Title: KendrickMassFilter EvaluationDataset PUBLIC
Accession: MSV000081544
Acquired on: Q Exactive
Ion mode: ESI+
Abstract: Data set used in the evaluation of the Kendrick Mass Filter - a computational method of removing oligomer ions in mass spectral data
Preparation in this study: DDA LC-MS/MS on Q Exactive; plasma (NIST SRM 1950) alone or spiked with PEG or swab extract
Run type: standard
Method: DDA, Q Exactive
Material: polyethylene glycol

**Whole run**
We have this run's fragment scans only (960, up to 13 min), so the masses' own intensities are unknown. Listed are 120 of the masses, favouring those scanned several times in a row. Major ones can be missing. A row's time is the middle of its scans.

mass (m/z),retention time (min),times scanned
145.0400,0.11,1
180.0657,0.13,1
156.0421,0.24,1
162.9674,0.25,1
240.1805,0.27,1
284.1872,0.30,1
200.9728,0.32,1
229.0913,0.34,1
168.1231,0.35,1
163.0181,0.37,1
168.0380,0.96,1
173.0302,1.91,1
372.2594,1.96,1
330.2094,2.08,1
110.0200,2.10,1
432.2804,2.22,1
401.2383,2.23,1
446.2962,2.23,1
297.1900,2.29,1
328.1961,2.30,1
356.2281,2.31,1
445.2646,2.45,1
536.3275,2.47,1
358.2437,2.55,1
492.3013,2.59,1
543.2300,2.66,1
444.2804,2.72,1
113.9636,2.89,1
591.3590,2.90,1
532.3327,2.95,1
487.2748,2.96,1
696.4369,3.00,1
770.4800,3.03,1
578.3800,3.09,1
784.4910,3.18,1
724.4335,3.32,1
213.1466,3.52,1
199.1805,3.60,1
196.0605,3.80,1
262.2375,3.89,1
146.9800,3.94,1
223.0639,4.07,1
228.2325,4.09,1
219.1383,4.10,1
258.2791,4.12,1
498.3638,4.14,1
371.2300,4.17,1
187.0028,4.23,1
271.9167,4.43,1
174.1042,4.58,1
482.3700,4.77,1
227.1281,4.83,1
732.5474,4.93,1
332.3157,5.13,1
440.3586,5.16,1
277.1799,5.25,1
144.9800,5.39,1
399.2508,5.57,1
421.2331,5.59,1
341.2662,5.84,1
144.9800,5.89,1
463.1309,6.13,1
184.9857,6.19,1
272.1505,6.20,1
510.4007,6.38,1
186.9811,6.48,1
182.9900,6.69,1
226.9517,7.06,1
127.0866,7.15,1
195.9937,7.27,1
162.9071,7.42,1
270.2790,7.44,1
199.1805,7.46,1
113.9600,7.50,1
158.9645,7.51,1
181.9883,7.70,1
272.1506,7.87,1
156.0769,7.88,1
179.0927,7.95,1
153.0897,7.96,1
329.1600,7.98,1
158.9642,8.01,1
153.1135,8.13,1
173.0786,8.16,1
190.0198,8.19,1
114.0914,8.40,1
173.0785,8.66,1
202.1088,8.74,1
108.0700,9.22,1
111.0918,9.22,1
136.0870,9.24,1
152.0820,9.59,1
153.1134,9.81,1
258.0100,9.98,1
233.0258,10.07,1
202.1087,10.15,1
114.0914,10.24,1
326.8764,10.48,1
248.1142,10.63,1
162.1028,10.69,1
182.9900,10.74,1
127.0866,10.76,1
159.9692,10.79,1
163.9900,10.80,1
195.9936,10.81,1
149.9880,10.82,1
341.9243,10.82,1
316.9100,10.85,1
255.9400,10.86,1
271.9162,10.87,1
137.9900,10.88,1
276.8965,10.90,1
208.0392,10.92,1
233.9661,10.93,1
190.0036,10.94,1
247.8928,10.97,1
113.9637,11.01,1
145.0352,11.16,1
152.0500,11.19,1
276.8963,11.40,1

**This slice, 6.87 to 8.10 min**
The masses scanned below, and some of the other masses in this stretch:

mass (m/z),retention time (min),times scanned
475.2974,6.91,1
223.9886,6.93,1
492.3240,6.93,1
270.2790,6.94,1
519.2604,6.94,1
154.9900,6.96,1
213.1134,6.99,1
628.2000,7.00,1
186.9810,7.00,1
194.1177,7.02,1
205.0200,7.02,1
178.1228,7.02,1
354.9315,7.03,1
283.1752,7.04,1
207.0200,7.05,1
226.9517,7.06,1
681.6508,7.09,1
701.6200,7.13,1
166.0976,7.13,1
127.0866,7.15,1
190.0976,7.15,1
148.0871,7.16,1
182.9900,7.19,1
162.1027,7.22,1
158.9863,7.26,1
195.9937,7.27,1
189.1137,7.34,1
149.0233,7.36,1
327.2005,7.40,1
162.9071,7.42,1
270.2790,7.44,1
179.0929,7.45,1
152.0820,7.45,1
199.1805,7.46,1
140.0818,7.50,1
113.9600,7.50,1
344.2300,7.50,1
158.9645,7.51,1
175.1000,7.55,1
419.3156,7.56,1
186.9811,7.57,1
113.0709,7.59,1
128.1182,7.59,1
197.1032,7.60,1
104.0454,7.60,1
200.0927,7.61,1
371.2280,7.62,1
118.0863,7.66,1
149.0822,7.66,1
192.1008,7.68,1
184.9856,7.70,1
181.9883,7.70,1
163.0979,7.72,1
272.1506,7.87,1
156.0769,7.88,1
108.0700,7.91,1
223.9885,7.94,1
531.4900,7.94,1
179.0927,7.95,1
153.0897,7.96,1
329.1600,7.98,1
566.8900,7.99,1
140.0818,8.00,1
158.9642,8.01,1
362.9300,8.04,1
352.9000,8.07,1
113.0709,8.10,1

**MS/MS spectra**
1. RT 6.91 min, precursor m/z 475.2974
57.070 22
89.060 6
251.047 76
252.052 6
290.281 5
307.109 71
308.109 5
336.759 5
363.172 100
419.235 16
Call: Tentatively bis(2,4-ditert-butylphenyl) hydrogen phosphate, CC(C)(C)c1ccc(OP(=O)(O)Oc2ccc(C(C)(C)C)cc2C(C)(C)C)c(C(C)(C)C)c1 (C28H43O4P, [M+H]+). Class: Organic phosphoric acids and derivatives.
Assigned peaks: 419.235: C24H36O4P+ (loss of C4H8); 363.172: C20H28O4P+; 251.047: C12H12O4P+; 57.070: C4H9+
Chance of each structure for C28H43O4P [M+H]+: bis(2,4-ditert-butylphenyl) hydrogen phosphate, CC(C)(C)c1ccc(OP(=O)(O)Oc2ccc(C(C)(C)C)cc2C(C)(C)C)c(C(C)(C)C)c1 (0.58); not listed (0.42)

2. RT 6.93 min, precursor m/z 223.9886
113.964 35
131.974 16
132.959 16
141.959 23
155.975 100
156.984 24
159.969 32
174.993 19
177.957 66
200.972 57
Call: Likely inorganic or metal-containing ion.

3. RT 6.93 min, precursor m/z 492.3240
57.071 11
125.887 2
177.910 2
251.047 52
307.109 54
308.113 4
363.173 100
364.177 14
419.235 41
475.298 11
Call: Appears at about the same time as scan 1, and the two masses fit one molecule, C28H43O4P, as [M+H]+ there and [M+NH4]+ here. Tentatively bis(2,4-ditert-butylphenyl) hydrogen phosphate, CC(C)(C)c1ccc(OP(=O)(O)Oc2ccc(C(C)(C)C)cc2C(C)(C)C)c(C(C)(C)C)c1 (C28H43O4P, [M+NH4]+). Class: Organic phosphoric acids and derivatives.
Assigned peaks: 475.298: C28H44O4P+ (loss of NH3); 419.235: C24H36O4P+ (loss of C4H11N); 363.173: C20H28O4P+; 307.109: C16H20O4P+; 251.047: C12H12O4P+; 57.071: C4H9+
Chance of each structure for C28H43O4P [M+NH4]+: bis(2,4-ditert-butylphenyl) hydrogen phosphate, CC(C)(C)c1ccc(OP(=O)(O)Oc2ccc(C(C)(C)C)cc2C(C)(C)C)c(C(C)(C)C)c1 (0.64); bis(2,6-ditert-butylphenyl) hydrogen phosphate, CC(C)(C)c1cccc(C(C)(C)C)c1OP(=O)(O)Oc1c(C(C)(C)C)cccc1C(C)(C)C (0.04); bis(3,5-ditert-butylphenyl) hydrogen phosphate, CC(C)(C)c1cc(OP(=O)(O)Oc2cc(C(C)(C)C)cc(C(C)(C)C)c2)cc(C(C)(C)C)c1 (0.03); not listed (0.29)

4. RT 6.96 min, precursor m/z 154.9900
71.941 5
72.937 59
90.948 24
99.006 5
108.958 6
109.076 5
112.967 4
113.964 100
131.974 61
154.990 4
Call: Likely inorganic or metal-containing ion.

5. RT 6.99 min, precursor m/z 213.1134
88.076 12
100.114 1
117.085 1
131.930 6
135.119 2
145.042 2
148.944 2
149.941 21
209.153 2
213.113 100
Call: Tentative composition C12H13N4+. This ion alone may not settle the call.

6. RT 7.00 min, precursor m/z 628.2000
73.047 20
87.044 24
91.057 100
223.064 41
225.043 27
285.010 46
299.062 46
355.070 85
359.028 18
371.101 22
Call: Likely siloxane background ion.

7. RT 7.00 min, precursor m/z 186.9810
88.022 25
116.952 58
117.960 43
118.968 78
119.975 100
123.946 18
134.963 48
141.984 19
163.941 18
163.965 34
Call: Likely inorganic or metal-containing ion.

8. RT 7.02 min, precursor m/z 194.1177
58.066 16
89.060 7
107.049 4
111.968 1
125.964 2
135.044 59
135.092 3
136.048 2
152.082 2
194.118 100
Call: Ion C11H16NO2+, likely [M]+ of C11H16NO2; structure open.
Assigned peaks: 194.118: C11H16NO2+ (precursor); 135.044: C8H7O2+ (loss of C3H9N); 107.049: C7H7O+ (loss of C4H9NO); 58.066: C3H8N+
Chance of each structure for C11H16NO2 [M]+: (4-carboxyphenyl)methyl-trimethylazanium, C[N+](C)(C)Cc1ccc(C(=O)O)cc1 (0.51); (3-carboxyphenyl)methyl-trimethylazanium, C[N+](C)(C)Cc1cccc(C(=O)O)c1 (0.06); not listed (0.43)

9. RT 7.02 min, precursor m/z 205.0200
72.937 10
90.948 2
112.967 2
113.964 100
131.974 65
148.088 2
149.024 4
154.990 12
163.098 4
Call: Likely inorganic or metal-containing ion.

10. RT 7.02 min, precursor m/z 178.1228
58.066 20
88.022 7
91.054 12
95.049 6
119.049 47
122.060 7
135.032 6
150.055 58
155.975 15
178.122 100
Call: Ion C11H16NO+, likely [M+H]+ of C11H15NO; structure open.
Assigned peaks: 178.122: C11H16NO+ (precursor); 122.060: C7H8NO+ (loss of C4H8); 119.049: C8H7O+ (loss of C3H9N); 95.049: C6H7O+ (loss of C5H9N); 91.054: C7H7+ (loss of C4H9NO); 58.066: C3H8N+

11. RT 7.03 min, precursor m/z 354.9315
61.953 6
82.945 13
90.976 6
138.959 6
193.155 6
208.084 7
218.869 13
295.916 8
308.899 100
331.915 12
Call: Likely inorganic or metal-containing ion.

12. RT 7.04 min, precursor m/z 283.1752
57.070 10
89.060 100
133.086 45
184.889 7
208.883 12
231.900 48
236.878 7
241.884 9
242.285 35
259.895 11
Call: [M+H]+ of C12H26O7; a weak lead is Hexaethylene glycol, OCCOCCOCCOCCOCCOCCO or something close to it. Class: Organooxygen compounds.
Assigned peaks: 133.086: C6H13O3+; 89.060: C4H9O2+; 57.070: C4H9+
Chance of each structure for C12H26O7 [M+H]+: Hexaethylene glycol, OCCOCCOCCOCCOCCOCCO (0.43); not listed (0.57)

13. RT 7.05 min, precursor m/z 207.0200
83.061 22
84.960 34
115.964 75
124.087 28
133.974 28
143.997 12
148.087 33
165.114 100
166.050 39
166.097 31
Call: No formula scored well. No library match.

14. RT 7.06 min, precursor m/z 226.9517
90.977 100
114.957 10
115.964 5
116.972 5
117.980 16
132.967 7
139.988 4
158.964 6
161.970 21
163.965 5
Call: Likely salt cluster ion.

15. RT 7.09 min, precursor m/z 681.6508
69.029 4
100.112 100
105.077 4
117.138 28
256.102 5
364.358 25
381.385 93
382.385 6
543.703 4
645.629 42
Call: [M+H]+ of C42H84N2O4; a weak lead is CCCCCCC(O)CCCCCCCCCCC(=O)NCCCCCCNC(=O)CCCCCCCCCCC(O)CCCCCC or something close to it. Class: Fatty Acyls.
Assigned peaks: 645.629: C42H81N2O2+ (loss of 2 H2O); 381.385: C24H49N2O+; 364.358: C24H46NO+; 117.138: C6H17N2+; 100.112: C6H14N+

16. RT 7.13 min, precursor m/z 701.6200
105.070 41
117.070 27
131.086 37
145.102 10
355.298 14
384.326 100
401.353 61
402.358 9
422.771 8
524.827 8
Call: [M+H]+ of C44H80N2O4; a weak lead is CCCCCCC(O)CCCCCCCCCCC(=O)NCc1cccc(CNC(=O)CCCCCCCCCCC(O)CCCCCC)c1 or something close to it.
Assigned peaks: 401.353: C26H45N2O+; 384.326: C26H42NO+; 145.102: C11H13+; 131.086: C10H11+; 117.070: C9H9+; 105.070: C8H9+

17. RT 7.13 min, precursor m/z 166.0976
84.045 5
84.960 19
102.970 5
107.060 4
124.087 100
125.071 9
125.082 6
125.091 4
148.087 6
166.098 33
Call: Ion C8H12N3O+, likely [M+H]+ of C8H11N3O; structure open.
Assigned peaks: 166.098: C8H12N3O+ (precursor); 148.087: C8H10N3+ (loss of H2O); 125.071: C6H9N2O+ (loss of C2H3N); 124.087: C6H10N3+ (loss of C2H2O); 84.045: C4H6NO+ (loss of C4H6N2)
Chance of each structure for C8H11N3O [M+H]+: N-(2,4-diaminophenyl)acetamide, CC(=O)Nc1ccc(N)cc1N (0.08); CC(=O)Nc1cnc(C)nc1C (in silico) (0.05); N-(2,5-dimethylpyrimidin-4-yl)acetamide, CC(=O)Nc1nc(C)ncc1C (in silico) (0.03); not listed (0.84)

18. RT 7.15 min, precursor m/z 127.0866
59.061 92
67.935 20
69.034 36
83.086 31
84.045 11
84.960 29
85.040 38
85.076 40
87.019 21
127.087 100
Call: Tentatively 2,4-dimethyl-4,5-dihydro-1H-pyrimidin-6-one, CC1=NC(C)CC(=O)N1 (C6H10N2O, [M+H]+).
Assigned peaks: 127.087: C6H11N2O+ (precursor); 85.076: C4H9N2+ (loss of C2H2O); 85.040: C3H5N2O+ (loss of C3H6); 84.045: C4H6NO+ (loss of C2H5N); 69.034: C4H5O+ (loss of C2H6N2); 59.061: C2H7N2+ (loss of C4H4O)
Chance of each structure for C6H10N2O [M+H]+: 2,4-dimethyl-4,5-dihydro-1H-pyrimidin-6-one, CC1=NC(C)CC(=O)N1 (0.61); 2-methyl-1,4,5,6-tetrahydro-1,3-diazepin-7-one, CC1=NCCCC(=O)N1 (0.04); not listed (0.35)

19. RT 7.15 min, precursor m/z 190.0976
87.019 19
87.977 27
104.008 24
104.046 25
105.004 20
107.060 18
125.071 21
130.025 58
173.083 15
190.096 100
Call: Small ions: 107.060 C6H7N2+. No formula scored well. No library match.

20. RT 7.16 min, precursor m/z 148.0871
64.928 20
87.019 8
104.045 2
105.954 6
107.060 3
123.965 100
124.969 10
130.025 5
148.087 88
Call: Tentative composition C8H10N3+. This spectrum alone may not be enough to confirm it. Some main peaks are unassigned, so the spectrum may be mixed.

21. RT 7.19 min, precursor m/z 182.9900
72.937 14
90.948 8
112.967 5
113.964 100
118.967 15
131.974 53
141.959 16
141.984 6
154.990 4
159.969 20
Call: Likely inorganic or metal-containing ion.

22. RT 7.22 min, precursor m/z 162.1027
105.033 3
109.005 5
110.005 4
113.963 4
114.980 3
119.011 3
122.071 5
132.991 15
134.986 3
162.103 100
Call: Tentative composition C9H12N3+. This spectrum alone may not be enough to confirm it.

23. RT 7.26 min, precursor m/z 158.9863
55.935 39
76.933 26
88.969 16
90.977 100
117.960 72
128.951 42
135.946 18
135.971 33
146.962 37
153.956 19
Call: Likely inorganic or metal-containing ion.

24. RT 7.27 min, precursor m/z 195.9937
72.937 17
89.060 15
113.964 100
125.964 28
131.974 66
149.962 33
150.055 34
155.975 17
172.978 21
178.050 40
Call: Likely inorganic or metal-containing ion.

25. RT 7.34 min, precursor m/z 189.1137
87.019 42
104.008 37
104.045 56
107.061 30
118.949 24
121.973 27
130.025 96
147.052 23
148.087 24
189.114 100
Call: Tentative composition C10H13N4+. This spectrum alone may not be enough to confirm it. Some main peaks are unassigned, so the spectrum may be mixed.

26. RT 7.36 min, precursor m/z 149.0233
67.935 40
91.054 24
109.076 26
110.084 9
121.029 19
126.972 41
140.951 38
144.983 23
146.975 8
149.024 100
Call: Ion formula C8H5O3+; adduct and structure open. This scan alone may not settle the call.

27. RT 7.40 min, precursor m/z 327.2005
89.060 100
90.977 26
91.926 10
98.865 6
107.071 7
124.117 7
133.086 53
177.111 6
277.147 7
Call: Likely heptaethylene glycol, OCCOCCOCCOCCOCCOCCOCCO (C14H30O8, [M+H]+). Class: Organooxygen compounds.
Assigned peaks: 133.086: C6H13O3+ (piece *CCOCCOCCO); 107.071: C4H11O3+ (piece *OCCOCCO); 89.060: C4H9O2+ (piece *CCOCCO)
Chance of each structure for C14H30O8 [M+H]+: heptaethylene glycol, OCCOCCOCCOCCOCCOCCOCCO (0.86); not listed (0.14)

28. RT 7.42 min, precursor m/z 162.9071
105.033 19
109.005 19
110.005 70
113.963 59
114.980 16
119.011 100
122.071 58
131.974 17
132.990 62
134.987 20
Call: No formula scored well. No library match.

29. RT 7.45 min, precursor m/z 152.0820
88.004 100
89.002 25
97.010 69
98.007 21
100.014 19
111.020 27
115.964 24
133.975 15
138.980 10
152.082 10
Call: Tentative composition C7H10N3O+. This spectrum alone may not be enough to confirm it. Some main peaks are unassigned, so the spectrum may be mixed.

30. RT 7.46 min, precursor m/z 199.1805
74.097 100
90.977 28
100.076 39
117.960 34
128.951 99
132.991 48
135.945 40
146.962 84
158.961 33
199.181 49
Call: Tentative composition C11H23N2O+. Some main peaks are unassigned, so the spectrum may be mixed.

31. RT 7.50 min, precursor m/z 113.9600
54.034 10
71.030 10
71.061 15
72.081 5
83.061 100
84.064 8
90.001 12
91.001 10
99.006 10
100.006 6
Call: No formula scored well. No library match.

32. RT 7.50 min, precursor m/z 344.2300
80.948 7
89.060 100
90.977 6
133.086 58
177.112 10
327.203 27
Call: Neutral losses: NH3 to 327.203. Small ions: 133.086 C6H13O3+, 89.060 C4H9O2+. No formula scored well. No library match.

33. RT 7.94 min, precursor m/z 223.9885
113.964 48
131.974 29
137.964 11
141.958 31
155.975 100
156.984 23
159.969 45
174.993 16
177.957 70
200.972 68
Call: Likely inorganic or metal-containing ion.

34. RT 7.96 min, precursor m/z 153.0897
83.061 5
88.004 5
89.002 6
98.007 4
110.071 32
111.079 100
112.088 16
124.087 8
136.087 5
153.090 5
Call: Neutral losses: C2H2O to 111.079. Small ions: 124.087 C6H10N3+, 110.071 C5H8N3+. No formula scored well. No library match.

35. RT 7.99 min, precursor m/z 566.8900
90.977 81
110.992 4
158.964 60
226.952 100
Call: Likely salt cluster ion.

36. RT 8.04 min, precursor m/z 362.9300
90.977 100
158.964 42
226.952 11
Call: Likely salt cluster ion.

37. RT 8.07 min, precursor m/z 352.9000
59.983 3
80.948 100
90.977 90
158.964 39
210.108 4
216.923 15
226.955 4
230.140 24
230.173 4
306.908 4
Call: Likely inorganic or metal-containing ion.

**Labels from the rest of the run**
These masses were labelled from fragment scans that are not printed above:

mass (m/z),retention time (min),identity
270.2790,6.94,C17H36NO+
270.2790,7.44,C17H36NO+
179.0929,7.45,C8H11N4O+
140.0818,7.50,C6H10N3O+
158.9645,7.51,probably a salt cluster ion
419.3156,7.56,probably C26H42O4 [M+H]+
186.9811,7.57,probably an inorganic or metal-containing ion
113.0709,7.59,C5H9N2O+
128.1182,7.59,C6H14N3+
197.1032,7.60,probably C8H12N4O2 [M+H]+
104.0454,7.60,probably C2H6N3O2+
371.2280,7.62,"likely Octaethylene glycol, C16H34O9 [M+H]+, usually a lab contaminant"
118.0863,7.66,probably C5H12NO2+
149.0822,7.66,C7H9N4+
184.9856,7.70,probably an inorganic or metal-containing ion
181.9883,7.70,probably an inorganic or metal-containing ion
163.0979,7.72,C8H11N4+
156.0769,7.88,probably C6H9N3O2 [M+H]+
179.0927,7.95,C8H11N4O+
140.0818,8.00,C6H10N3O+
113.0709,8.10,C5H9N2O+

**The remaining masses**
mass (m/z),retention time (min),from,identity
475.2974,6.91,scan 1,"tentatively bis(2,4-ditert-butylphenyl) hydrogen phosphate, C28H43O4P [M+H]+, usually a lab contaminant"
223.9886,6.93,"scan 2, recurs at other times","probably an inorganic or metal-containing ion (perhaps background, or a peak's tail)"
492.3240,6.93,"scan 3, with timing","probably [M+NH4]+ of the molecule that gives 475.2974 (C28H43O4P), usually a lab contaminant"
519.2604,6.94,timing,"probably [M+2Na-H]+ of the molecule that gives 475.2974 (C28H43O4P), usually a lab contaminant"
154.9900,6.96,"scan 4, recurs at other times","probably an inorganic or metal-containing ion (perhaps background, or a peak's tail)"
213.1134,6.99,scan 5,tentatively C12H13N4+
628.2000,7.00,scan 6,probably a siloxane background ion
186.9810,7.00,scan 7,probably an inorganic or metal-containing ion
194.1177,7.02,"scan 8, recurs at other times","probably C11H16NO2 [M]+ (perhaps background, or a peak's tail)"
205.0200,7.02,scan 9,probably an inorganic or metal-containing ion
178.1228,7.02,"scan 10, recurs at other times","probably C11H15NO [M+H]+ (perhaps background, or a peak's tail)"
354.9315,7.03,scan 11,probably an inorganic or metal-containing ion
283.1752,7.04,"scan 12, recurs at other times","tentatively Hexaethylene glycol or an isomer, C12H26O7 [M+H]+, usually a lab contaminant (perhaps background, or a peak's tail)"
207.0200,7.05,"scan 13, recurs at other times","no label (perhaps background, or a peak's tail)"
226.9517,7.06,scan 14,probably a salt cluster ion
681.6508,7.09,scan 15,"tentatively CCCCCCC(O)CCCCCCCCCCC(=O)NCCCCCCNC(=O)CCCCCCCCCCC(O)CCCCCC or an isomer, C42H84N2O4 [M+H]+, usually a lab contaminant"
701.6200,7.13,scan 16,"tentatively CCCCCCC(O)CCCCCCCCCCC(=O)NCc1cccc(CNC(=O)CCCCCCCCCCC(O)CCCCCC)c1 or an isomer, C44H80N2O4 [M+H]+, usually a lab contaminant"
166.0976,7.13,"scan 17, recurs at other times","probably C8H11N3O [M+H]+ (perhaps background, or a peak's tail)"
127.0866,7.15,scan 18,"tentatively 2,4-dimethyl-4,5-dihydro-1H-pyrimidin-6-one, C6H10N2O [M+H]+"
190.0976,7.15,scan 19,no label
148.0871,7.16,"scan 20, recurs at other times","tentatively C8H10N3+ (the spectrum may be mixed) (perhaps background, or a peak's tail)"
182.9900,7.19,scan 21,probably an inorganic or metal-containing ion
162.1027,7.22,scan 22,tentatively C9H12N3+
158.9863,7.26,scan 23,probably an inorganic or metal-containing ion
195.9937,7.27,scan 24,probably an inorganic or metal-containing ion
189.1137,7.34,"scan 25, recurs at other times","tentatively C10H13N4+ (the spectrum may be mixed) (perhaps background, or a peak's tail)"
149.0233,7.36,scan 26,probably C8H5O3+
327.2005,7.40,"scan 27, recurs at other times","likely heptaethylene glycol, C14H30O8 [M+H]+, usually a lab contaminant (perhaps background, or a peak's tail)"
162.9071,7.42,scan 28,no label
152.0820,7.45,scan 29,tentatively C7H10N3O+ (the spectrum may be mixed)
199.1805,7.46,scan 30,tentatively C11H23N2O+ (the spectrum may be mixed)
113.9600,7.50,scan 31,no label
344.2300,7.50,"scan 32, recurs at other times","no label (perhaps background, or a peak's tail)"
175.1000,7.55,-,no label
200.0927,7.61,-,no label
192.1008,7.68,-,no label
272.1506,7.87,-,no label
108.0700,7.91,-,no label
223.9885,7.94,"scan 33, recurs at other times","probably an inorganic or metal-containing ion (perhaps background, or a peak's tail)"
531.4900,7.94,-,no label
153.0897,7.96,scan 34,no label
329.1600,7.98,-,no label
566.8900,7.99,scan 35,probably a salt cluster ion
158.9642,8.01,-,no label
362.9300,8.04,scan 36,probably a salt cluster ion
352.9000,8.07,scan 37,probably an inorganic or metal-containing ion

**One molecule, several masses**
- At 6.91 min, 3 masses probably come from one molecule, tentatively bis(2,4-ditert-butylphenyl) hydrogen phosphate (C28H43O4P), usually a lab contaminant: 475.2974 [M+H]+, 492.3240 [M+NH4]+ and 519.2604 [M+2Na-H]+.